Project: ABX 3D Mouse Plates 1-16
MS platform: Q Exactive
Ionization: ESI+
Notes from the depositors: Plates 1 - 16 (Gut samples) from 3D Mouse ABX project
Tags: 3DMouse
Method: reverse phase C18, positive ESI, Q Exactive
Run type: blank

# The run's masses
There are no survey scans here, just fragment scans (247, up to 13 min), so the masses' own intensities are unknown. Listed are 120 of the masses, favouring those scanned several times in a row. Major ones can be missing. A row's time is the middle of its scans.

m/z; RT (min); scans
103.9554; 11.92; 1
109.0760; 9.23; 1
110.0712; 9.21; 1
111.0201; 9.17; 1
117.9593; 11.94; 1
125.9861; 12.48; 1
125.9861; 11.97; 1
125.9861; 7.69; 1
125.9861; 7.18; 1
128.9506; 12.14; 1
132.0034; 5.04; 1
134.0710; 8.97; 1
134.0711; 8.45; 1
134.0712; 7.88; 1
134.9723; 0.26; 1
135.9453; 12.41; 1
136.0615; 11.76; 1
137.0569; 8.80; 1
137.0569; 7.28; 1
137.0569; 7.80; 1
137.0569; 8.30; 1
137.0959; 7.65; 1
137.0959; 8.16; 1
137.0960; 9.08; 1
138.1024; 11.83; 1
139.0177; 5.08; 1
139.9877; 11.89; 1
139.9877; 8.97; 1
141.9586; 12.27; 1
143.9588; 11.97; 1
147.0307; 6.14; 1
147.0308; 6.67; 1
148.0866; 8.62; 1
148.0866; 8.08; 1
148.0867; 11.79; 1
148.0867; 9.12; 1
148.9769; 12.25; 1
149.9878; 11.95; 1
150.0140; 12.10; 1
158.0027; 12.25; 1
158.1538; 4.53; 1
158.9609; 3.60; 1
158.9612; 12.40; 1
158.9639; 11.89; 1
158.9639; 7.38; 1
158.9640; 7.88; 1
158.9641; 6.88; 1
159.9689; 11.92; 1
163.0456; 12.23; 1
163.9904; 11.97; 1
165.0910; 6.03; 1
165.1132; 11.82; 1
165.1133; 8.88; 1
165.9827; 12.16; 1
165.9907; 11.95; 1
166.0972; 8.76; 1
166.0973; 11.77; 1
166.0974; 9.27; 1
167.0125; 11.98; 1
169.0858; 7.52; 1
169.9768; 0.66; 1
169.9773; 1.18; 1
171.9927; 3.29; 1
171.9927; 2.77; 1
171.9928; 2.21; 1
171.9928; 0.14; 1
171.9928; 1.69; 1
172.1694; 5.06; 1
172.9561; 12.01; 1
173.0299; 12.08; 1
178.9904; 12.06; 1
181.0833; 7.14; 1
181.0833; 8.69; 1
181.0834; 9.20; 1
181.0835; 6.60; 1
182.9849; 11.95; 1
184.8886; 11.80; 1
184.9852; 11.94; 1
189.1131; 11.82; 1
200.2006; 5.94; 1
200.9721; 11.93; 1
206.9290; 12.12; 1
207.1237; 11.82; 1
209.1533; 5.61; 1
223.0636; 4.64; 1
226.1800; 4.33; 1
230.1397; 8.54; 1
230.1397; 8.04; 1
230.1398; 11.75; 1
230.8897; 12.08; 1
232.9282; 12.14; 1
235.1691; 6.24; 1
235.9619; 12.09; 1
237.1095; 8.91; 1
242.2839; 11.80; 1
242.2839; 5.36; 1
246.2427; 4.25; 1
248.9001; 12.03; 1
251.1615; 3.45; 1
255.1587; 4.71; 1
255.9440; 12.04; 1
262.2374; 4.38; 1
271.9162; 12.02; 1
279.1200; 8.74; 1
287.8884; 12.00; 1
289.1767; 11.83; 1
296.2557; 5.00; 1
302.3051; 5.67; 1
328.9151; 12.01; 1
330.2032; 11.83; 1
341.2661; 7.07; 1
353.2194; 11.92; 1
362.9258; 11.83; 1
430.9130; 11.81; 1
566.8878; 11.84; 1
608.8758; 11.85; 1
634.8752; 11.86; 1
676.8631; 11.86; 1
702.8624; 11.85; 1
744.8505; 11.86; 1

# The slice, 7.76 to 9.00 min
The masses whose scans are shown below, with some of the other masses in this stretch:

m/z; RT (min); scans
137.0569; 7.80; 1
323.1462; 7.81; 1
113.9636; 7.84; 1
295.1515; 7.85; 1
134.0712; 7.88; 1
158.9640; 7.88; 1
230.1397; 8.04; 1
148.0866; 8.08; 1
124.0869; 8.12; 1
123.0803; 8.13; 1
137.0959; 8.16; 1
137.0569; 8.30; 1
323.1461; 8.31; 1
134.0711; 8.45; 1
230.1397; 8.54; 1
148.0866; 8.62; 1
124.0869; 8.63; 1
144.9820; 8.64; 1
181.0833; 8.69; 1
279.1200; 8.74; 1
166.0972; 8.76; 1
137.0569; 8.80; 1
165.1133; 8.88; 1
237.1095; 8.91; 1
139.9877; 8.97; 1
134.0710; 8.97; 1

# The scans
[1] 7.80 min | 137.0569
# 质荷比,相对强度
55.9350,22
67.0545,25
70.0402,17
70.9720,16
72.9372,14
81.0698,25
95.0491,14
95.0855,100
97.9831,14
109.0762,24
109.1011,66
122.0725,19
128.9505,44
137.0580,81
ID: Formula: undetermined. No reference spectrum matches.

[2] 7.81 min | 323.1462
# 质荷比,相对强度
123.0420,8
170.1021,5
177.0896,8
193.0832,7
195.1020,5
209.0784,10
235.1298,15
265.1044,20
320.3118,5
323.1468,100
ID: Ion C15H24NaO6+, likely [M+Na]+ of C15H24O6; structure open.
Peaks:
- 123.0420: C5H8NaO2+
- 177.0896: C9H14NaO2+
- 193.0832: C9H14NaO3+
- 195.1020: C11H15O3+
- 209.0784: C9H14NaO4+
- 235.1298: C12H20NaO3+ loss of C3H4O3
- 265.1044: C12H18NaO5+ loss of C3H6O
- 323.1468: C15H24NaO6+ precursor

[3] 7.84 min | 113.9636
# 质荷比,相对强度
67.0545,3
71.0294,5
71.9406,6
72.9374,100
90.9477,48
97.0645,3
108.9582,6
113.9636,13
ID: Likely iron adduct ion: FeC2H4NO+.

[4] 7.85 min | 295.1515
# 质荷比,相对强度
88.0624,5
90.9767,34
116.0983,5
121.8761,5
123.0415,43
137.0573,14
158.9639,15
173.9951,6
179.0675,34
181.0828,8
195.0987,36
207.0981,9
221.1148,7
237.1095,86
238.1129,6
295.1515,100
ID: Best ion formula, uncertain: C14H24NaO5+.
Peaks:
- 123.0415: C5H8NaO2+
- 137.0573: C6H10NaO2+
- 179.0675: C8H12NaO3+
- 181.0828: C8H14NaO3+
- 195.0987: C9H16NaO3+
- 221.1148: C11H18NaO3+ loss of C3H6O2
- 237.1095: C11H18NaO4+ loss of C3H6O
- 295.1515: C14H24NaO5+ precursor

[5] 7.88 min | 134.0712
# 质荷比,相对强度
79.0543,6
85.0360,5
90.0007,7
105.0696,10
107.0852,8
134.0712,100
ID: Best ion formula, uncertain: C7H8N3+.

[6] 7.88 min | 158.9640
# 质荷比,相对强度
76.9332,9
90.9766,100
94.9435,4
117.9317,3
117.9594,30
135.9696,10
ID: Reads as salt cluster ion.

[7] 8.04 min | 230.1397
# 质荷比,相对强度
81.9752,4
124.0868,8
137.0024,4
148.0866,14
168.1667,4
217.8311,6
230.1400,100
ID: Best ion formula, uncertain: C12H16N5+. Another ion of the same compound would help confirm this.
Peaks:
- 124.0868: C6H10N3+
- 148.0866: C8H10N3+ loss of C4H6N2
- 230.1400: C12H16N5+ precursor

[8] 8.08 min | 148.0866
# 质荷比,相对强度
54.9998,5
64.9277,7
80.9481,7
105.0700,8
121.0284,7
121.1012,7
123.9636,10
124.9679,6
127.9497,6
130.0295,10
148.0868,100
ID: Best ion formula, uncertain: C8H10N3+. The call may need more than this one scan.

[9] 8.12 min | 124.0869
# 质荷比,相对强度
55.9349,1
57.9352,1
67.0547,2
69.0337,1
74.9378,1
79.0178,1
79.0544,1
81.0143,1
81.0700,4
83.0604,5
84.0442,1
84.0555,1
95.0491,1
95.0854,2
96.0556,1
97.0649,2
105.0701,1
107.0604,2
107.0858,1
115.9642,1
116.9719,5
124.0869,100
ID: Ion formula C6H10N3+; adduct and structure open.

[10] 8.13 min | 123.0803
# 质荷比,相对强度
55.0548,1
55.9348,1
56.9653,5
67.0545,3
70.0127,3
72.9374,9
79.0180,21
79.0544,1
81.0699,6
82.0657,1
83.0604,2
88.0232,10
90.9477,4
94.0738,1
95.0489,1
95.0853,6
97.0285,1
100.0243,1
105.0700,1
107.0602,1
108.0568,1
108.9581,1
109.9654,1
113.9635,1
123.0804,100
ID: Ion C8H11O+, likely [M+H]+ of C8H10O; structure open.
Peaks:
- 67.0545: C5H7+ loss of C3H4O
- 79.0180: C5H3O+ loss of C3H8
- 79.0544: C6H7+ loss of C2H4O
- 81.0699: C6H9+ loss of C2H2O
- 95.0853: C7H11+ loss of CO
- 123.0804: C8H11O+ precursor

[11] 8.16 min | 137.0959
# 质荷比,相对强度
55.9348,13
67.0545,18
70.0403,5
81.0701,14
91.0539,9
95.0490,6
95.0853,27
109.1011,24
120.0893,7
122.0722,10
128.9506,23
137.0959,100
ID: Ion formula C9H13O+; adduct and structure open.
Peaks:
- 67.0545: C5H7+ loss of C4H6O
- 81.0701: C6H9+ loss of C3H4O
- 91.0539: C7H7+ loss of C2H6O
- 95.0490: C6H7O+ loss of C3H6
- 95.0853: C7H11+ loss of C2H2O
- 109.1011: C8H13+ loss of CO
- 122.0722: C8H10O+•
- 137.0959: C9H13O+ precursor

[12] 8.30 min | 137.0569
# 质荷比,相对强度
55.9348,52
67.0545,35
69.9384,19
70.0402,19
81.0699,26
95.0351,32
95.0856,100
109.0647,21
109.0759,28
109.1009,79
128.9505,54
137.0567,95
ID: Formula: undetermined. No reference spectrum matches.

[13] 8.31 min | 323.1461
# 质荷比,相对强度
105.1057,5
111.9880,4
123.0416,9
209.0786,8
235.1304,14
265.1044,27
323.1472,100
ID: Ion C15H24NaO6+, likely [M+Na]+ of C15H24O6; structure open.
Peaks:
- 123.0416: C5H8NaO2+
- 209.0786: C9H14NaO4+
- 235.1304: C12H20NaO3+ loss of C3H4O3
- 265.1044: C12H18NaO5+ loss of C3H6O
- 323.1472: C15H24NaO6+ precursor

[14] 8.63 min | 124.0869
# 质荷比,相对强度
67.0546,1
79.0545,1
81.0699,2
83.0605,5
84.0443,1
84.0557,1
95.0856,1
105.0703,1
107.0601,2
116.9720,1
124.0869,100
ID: Ion formula C6H10N3+; adduct and structure open. Class: Diazines.
Peaks:
- 67.0546: C5H7+ loss of CH3N3
- 83.0605: C4H7N2+ loss of C2H3N
- 84.0557: C3H6N3+ loss of C3H4
- 107.0601: C6H7N2+ loss of NH3
- 124.0869: C6H10N3+ precursor

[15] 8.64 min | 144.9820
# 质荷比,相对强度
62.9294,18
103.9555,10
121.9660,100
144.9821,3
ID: Reads as inorganic or metal-containing ion.

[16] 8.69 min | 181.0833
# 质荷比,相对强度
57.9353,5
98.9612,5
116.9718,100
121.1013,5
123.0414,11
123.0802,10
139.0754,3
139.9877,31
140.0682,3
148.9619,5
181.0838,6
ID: Best ion formula, uncertain: C8H14NaO3+. The call may need more than this one scan. Some main peaks are unassigned, so the spectrum may be mixed.

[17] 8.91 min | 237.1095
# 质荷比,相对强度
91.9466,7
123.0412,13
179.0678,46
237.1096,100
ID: Ion formula C11H18NaO4+; adduct and structure open.
Peaks:
- 123.0412: C5H8NaO2+
- 179.0678: C8H12NaO3+ loss of C3H6O
- 237.1096: C11H18NaO4+ precursor

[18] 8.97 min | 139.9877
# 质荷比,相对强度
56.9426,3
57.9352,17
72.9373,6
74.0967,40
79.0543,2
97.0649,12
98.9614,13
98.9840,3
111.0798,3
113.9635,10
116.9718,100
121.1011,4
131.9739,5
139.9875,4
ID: Reads as inorganic or metal-containing ion.

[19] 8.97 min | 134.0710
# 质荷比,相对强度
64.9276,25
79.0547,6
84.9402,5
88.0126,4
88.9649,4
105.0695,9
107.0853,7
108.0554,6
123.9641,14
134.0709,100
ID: Best ion formula, uncertain: C7H8N3+. The call may need more than this one scan.

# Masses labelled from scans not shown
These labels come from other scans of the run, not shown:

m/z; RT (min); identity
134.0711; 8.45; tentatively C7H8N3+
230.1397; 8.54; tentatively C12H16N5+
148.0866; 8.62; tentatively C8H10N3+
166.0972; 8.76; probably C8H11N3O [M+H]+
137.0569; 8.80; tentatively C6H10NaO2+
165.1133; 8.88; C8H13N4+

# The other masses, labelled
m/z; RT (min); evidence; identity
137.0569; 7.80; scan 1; no label
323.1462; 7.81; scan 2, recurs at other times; probably C15H24O6 [M+Na]+ (perhaps background, or a peak's tail)
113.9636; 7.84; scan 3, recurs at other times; probably an iron adduct ion (perhaps background, or a peak's tail)
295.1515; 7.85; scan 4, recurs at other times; tentatively C14H24NaO5+ (perhaps background, or a peak's tail)
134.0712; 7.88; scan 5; tentatively C7H8N3+
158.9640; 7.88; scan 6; probably a salt cluster ion
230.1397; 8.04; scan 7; tentatively C12H16N5+
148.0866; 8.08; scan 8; tentatively C8H10N3+
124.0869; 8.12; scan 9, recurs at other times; probably C6H10N3+ (perhaps background, or a peak's tail)
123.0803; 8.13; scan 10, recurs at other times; probably C8H10O [M+H]+ (perhaps background, or a peak's tail)
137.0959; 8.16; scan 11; C9H13O+
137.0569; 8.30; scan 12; no label
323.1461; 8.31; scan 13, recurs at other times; probably C15H24O6 [M+Na]+ (perhaps background, or a peak's tail)
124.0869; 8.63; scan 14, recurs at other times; C6H10N3+ (perhaps background, or a peak's tail)
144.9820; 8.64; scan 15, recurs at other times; probably an inorganic or metal-containing ion (perhaps background, or a peak's tail)
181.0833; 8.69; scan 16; tentatively C8H14NaO3+ (the spectrum may be mixed)
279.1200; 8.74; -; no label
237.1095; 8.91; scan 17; C11H18NaO4+
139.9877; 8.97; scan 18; probably an inorganic or metal-containing ion
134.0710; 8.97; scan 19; tentatively C7H8N3+